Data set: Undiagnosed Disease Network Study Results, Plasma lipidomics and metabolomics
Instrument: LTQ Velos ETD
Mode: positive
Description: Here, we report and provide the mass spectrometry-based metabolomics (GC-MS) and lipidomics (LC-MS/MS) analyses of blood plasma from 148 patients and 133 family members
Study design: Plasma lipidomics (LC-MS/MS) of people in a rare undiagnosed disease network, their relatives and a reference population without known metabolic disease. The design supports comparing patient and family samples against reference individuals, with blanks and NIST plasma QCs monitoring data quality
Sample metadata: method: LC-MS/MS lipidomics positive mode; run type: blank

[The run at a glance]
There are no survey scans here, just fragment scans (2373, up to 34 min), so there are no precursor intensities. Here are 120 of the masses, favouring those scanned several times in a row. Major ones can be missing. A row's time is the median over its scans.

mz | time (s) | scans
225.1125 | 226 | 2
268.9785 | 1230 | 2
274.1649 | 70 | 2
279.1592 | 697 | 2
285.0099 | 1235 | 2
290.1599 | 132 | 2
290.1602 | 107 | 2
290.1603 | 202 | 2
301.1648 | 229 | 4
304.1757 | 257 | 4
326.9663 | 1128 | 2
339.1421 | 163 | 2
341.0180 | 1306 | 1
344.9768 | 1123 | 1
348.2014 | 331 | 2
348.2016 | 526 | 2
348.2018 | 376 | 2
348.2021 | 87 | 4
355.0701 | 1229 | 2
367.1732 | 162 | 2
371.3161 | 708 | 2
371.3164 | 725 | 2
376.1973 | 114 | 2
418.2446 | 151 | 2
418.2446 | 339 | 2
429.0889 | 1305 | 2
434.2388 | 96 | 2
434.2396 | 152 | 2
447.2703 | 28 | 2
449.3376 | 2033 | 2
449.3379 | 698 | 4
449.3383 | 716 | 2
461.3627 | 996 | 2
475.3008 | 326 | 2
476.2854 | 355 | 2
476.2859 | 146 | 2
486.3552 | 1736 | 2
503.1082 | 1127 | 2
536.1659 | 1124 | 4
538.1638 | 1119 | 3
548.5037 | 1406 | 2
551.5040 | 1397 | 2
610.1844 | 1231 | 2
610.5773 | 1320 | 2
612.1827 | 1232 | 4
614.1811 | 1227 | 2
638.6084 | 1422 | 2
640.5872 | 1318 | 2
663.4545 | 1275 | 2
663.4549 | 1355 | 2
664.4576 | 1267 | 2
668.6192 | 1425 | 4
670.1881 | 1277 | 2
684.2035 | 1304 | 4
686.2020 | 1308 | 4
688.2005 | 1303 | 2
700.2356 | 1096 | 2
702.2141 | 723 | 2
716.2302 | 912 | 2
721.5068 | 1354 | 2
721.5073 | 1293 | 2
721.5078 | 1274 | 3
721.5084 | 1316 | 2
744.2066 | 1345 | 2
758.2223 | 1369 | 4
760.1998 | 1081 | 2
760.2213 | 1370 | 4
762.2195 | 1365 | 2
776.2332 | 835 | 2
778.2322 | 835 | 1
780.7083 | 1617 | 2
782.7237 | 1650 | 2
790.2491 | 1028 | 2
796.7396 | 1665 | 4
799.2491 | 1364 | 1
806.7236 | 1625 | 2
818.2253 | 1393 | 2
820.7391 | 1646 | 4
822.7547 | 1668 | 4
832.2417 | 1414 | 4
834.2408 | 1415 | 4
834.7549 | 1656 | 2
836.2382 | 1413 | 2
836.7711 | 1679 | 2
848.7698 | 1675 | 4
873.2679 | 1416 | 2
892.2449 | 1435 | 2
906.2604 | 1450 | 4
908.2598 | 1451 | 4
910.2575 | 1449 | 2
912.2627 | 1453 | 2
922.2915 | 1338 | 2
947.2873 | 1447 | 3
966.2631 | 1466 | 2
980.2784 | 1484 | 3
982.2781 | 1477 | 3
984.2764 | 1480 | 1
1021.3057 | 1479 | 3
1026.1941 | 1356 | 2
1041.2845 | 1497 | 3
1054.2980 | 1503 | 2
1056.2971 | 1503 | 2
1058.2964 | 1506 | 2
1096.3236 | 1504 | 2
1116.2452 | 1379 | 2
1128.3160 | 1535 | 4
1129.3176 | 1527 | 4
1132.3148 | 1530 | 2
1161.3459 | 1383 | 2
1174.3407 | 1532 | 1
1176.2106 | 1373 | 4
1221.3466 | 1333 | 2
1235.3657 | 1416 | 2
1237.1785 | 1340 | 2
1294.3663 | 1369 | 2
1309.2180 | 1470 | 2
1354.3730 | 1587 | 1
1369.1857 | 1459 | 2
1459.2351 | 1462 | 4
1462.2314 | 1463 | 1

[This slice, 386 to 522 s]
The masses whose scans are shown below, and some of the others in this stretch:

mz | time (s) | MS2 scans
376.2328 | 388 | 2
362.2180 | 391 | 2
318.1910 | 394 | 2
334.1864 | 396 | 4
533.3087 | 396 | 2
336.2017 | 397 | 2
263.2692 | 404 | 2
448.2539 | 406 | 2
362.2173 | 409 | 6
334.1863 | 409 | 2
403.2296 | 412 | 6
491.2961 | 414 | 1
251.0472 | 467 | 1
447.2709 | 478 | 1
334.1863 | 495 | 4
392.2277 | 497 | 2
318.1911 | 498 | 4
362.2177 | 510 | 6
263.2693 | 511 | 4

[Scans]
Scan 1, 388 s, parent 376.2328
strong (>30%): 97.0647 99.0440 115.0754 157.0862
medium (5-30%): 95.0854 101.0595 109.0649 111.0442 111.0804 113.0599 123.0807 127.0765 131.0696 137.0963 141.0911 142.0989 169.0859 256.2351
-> Ranked ion formulas (unconfirmed): C18H34NO7+ 0.70. Under C18H34NO7+: fragments: 169.0859 C9H13O3+, 157.0862 C8H13O3+, 141.0911 C8H13O2+, 137.0963 C9H13O+, 131.0696 C6H11O3+, 127.0765 C7H11O2+, 123.0807 C8H11O+, 115.0754 C6H11O2+, 113.0599 C6H9O2+, 111.0804 C7H11O+, 111.0442 C6H7O2+, 109.0649 C7H9O+, 101.0595 C5H9O2+, 99.0440 C5H7O2+, 97.0647 C6H9O+, 95.0854 C7H11+.

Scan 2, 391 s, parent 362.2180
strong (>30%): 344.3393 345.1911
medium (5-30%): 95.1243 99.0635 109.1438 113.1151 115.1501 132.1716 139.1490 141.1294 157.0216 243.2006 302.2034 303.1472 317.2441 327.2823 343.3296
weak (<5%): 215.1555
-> Ion C17H32NO7+, likely [M+NH4]+ of C17H28O7; structure open. A better scan would help confirm this.
Fragment ions:
  m/z 345.1911 C17H29O7+ (NH3 lost)
  m/z 139.1490 C10H19+

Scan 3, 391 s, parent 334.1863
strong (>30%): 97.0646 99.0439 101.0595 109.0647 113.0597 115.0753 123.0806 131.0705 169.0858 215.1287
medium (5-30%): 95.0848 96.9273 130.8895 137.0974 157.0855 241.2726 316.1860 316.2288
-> Ion C15H28NO7+, likely [M+NH4]+ of C15H24O7; structure open. A better scan would help confirm this.
Fragment ions:
  m/z 215.1287 C11H19O4+ (C4H9NO3 lost)
  m/z 169.0858 C9H13O3+ (C6H15NO4 lost)
  m/z 157.0855 C8H13O3+ (C7H15NO4 lost)
  m/z 131.0705 C6H11O3+
  m/z 123.0806 C8H11O+
  m/z 115.0753 C6H11O2+
  m/z 113.0597 C6H9O2+
  m/z 109.0647 C7H9O+
  m/z 101.0595 C5H9O2+
  m/z 99.0439 C5H7O2+
  m/z 97.0646 C6H9O+
  m/z 95.0848 C7H11+

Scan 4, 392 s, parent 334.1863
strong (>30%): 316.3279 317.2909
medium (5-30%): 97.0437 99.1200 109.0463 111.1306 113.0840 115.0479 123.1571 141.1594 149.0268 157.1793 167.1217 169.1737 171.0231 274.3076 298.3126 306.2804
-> Ion formula C15H28NO7+; adduct and structure open. A better scan would help confirm this.

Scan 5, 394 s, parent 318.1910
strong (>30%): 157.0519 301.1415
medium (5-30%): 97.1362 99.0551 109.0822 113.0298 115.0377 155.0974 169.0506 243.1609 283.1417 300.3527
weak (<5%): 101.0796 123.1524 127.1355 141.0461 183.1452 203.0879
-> Ion formula C15H28NO6+; adduct and structure open. A better scan would help confirm this. Much of the strong signal is not assigned to this ion.

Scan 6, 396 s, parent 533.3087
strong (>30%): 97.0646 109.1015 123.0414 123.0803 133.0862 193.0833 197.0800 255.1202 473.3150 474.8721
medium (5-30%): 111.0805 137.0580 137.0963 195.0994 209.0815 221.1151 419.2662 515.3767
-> Fragments with one fitting formula: 137.0963 C9H13O+, 133.0862 C6H13O3+, 123.0803 C8H11O+, 111.0805 C7H11O+, 109.1015 C8H13+, 97.0646 C6H9O+. Commonly read as 133.0862 (polyethylene glycol unit), though other structures fit.

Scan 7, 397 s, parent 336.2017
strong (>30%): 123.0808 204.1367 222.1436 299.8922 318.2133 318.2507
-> Ion formula C15H30NO7+; adduct and structure open. Another ion of the same compound would help confirm this.

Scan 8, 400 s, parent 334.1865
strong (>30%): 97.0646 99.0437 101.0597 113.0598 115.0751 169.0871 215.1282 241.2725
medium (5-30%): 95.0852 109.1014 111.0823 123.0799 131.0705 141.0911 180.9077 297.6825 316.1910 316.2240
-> Tentative composition C15H28NO7+. This spectrum alone may not be enough to confirm it.
Fragment ions:
  m/z 215.1282 C11H19O4+ (C4H9NO3 lost)
  m/z 169.0871 C9H13O3+ (C6H15NO4 lost)
  m/z 141.0911 C8H13O2+ (C7H15NO5 lost)
  m/z 131.0705 C6H11O3+
  m/z 123.0799 C8H11O+
  m/z 115.0751 C6H11O2+
  m/z 113.0598 C6H9O2+
  m/z 109.1014 C8H13+
  m/z 101.0597 C5H9O2+
  m/z 99.0437 C5H7O2+
  m/z 97.0646 C6H9O+
  m/z 95.0852 C7H11+

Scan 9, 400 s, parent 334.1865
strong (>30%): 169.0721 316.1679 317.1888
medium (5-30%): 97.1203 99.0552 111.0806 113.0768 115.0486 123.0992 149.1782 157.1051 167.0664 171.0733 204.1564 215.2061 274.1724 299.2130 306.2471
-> Fragments with one fitting formula: 169.0721 C6H9N4O2+, 111.0806 C7H11O+, 99.0552 C4H7N2O+.

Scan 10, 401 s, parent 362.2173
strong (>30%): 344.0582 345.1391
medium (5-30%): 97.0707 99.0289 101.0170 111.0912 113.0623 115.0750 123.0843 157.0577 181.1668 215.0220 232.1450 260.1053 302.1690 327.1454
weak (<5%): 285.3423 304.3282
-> Ion formula C17H32NO7+; adduct and structure open. A better scan would help confirm this.

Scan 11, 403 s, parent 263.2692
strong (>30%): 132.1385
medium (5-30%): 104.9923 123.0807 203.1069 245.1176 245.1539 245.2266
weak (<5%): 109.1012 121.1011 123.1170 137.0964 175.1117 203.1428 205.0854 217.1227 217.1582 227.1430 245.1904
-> Tentative composition C14H35N2O2+.
Fragment ions:
  m/z 132.1385 C7H18NO+ (C7H17NO lost)

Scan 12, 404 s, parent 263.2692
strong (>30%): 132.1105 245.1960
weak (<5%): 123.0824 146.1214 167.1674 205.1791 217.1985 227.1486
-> Tentative composition C14H35N2O2+. A better scan would help confirm this. Much of the strong signal is not assigned to this ion.

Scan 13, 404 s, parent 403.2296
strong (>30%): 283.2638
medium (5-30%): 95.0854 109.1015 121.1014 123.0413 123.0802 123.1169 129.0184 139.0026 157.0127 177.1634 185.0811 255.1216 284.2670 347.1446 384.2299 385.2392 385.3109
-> Fragments with one fitting formula: 129.0184 C5H5O4+, 123.1169 C9H15+, 123.0802 C8H11O+, 121.1014 C9H13+, 109.1015 C8H13+, 95.0854 C7H11+.

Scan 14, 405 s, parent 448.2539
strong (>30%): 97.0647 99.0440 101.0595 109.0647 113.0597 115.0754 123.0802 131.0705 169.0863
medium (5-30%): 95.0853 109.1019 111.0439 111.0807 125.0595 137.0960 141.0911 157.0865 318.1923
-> Tentative composition C21H38NO9+.
Fragment ions:
  m/z 318.1923 C15H28NO6+ (C6H10O3 lost)
  m/z 169.0863 C9H13O3+
  m/z 157.0865 C8H13O3+
  m/z 141.0911 C8H13O2+
  m/z 137.0960 C9H13O+
  m/z 131.0705 C6H11O3+
  m/z 125.0595 C7H9O2+
  m/z 123.0802 C8H11O+
  m/z 115.0754 C6H11O2+
  m/z 113.0597 C6H9O2+
  m/z 111.0807 C7H11O+
  m/z 111.0439 C6H7O2+
  m/z 109.1019 C8H13+
  m/z 109.0647 C7H9O+
  m/z 101.0595 C5H9O2+
  m/z 99.0440 C5H7O2+
  m/z 97.0647 C6H9O+
  m/z 95.0853 C7H11+

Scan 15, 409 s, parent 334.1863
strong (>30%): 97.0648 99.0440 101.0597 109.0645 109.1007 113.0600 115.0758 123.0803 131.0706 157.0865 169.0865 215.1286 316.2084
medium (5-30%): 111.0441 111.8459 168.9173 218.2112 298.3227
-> Ion formula C15H28NO7+; adduct and structure open. A better scan would help confirm this.
Fragment ions:
  m/z 218.2112 C12H28NO2+ (C3O5 lost)
  m/z 215.1286 C11H19O4+ (C4H9NO3 lost)
  m/z 169.0865 C9H13O3+ (C6H15NO4 lost)
  m/z 157.0865 C8H13O3+ (C7H15NO4 lost)
  m/z 131.0706 C6H11O3+
  m/z 123.0803 C8H11O+
  m/z 115.0758 C6H11O2+
  m/z 113.0600 C6H9O2+
  m/z 111.0441 C6H7O2+
  m/z 109.1007 C8H13+
  m/z 109.0645 C7H9O+
  m/z 101.0597 C5H9O2+
  m/z 99.0440 C5H7O2+
  m/z 97.0648 C6H9O+

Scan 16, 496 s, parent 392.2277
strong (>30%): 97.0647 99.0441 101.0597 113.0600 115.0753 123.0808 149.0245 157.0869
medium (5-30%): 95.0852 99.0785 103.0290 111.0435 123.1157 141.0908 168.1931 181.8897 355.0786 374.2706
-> Tentative composition C18H34NO8+.
Fragment ions:
  m/z 157.0869 C8H13O3+
  m/z 141.0908 C8H13O2+
  m/z 123.0808 C8H11O+
  m/z 115.0753 C6H11O2+
  m/z 113.0600 C6H9O2+
  m/z 111.0435 C6H7O2+
  m/z 101.0597 C5H9O2+
  m/z 99.0441 C5H7O2+
  m/z 97.0647 C6H9O+
  m/z 95.0852 C7H11+

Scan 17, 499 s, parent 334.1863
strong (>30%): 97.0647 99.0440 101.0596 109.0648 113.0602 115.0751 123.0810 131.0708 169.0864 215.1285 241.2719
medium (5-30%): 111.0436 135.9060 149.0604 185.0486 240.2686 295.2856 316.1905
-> Tentative composition C15H28NO7+. This spectrum alone may not be enough to confirm it.
Fragment ions:
  m/z 215.1285 C11H19O4+ (C4H9NO3 lost)
  m/z 169.0864 C9H13O3+ (C6H15NO4 lost)
  m/z 149.0604 C9H9O2+
  m/z 131.0708 C6H11O3+
  m/z 123.0810 C8H11O+
  m/z 115.0751 C6H11O2+
  m/z 113.0602 C6H9O2+
  m/z 111.0436 C6H7O2+
  m/z 109.0648 C7H9O+
  m/z 101.0596 C5H9O2+
  m/z 99.0440 C5H7O2+
  m/z 97.0647 C6H9O+

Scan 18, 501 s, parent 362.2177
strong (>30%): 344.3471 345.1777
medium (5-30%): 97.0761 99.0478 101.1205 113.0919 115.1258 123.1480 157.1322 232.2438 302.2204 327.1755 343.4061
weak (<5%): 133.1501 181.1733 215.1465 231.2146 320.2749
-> Ion formula C17H32NO7+; adduct and structure open. A better scan would help confirm this.

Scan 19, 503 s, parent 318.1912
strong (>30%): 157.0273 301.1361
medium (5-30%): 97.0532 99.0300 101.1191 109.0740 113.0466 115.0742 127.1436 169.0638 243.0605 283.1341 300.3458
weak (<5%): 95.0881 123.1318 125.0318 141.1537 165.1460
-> Ion formula C15H28NO6+; adduct and structure open. A better scan would help confirm this.

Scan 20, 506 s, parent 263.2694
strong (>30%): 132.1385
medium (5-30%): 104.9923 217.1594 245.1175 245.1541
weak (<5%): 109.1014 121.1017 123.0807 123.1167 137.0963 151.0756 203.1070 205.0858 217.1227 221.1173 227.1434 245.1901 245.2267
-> Tentative composition C14H35N2O2+.
Fragment ions:
  m/z 132.1385 C7H18NO+ (C7H17NO lost)

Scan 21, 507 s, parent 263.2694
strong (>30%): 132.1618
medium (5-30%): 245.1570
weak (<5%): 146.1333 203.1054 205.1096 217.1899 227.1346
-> Tentative composition C14H35N2O2+. A better scan would help confirm this. Much of the strong signal is not assigned to this ion.

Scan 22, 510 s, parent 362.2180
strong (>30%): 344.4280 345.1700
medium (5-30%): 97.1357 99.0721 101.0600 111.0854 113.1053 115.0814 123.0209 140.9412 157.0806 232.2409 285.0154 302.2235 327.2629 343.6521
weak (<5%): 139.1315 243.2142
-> Ion formula C17H32NO7+; adduct and structure open. A better scan would help confirm this.

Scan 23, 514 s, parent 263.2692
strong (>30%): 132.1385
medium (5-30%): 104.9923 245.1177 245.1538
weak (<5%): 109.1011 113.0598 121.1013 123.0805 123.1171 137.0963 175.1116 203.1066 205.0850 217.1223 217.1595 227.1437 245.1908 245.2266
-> Tentative composition C14H35N2O2+.
Fragment ions:
  m/z 132.1385 C7H18NO+ (C7H17NO lost)

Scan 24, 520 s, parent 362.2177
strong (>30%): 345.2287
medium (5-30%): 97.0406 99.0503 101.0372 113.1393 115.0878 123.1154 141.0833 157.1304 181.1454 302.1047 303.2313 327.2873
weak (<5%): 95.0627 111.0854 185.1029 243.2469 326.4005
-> Ion formula C17H32NO7+; adduct and structure open. A better scan would help confirm this.

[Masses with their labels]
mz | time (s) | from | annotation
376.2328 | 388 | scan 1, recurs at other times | unlabelled (perhaps background, or a peak's tail)
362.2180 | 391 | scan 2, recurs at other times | probably C17H28O7 [M+NH4]+ (perhaps background, or a peak's tail)
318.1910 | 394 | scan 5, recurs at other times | probably C15H28NO6+ (the spectrum may be mixed) (perhaps background, or a peak's tail)
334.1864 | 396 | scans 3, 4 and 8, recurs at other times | probably C15H24O7 [M+NH4]+ (perhaps background, or a peak's tail)
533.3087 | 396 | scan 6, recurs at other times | unlabelled (perhaps background, or a peak's tail)
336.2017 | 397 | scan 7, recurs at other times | probably C15H30NO7+ (perhaps background, or a peak's tail)
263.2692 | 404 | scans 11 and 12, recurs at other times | tentatively C14H35N2O2+ (perhaps background, or a peak's tail)
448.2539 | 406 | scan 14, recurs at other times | tentatively C21H38NO9+ (perhaps background, or a peak's tail)
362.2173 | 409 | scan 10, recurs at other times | probably C17H32NO7+ (perhaps background, or a peak's tail)
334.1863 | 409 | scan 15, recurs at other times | probably C15H28NO7+ (perhaps background, or a peak's tail)
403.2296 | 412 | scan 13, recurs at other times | unlabelled (perhaps background, or a peak's tail)
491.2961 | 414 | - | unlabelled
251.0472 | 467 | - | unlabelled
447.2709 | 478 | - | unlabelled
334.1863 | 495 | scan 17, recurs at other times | tentatively C15H28NO7+ (perhaps background, or a peak's tail)
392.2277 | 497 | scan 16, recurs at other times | tentatively C18H34NO8+ (perhaps background, or a peak's tail)
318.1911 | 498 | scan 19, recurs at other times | probably C15H28NO6+ (perhaps background, or a peak's tail)
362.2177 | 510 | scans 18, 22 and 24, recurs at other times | probably C17H32NO7+ (perhaps background, or a peak's tail)
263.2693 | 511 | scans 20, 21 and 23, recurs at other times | tentatively C14H35N2O2+ (perhaps background, or a peak's tail)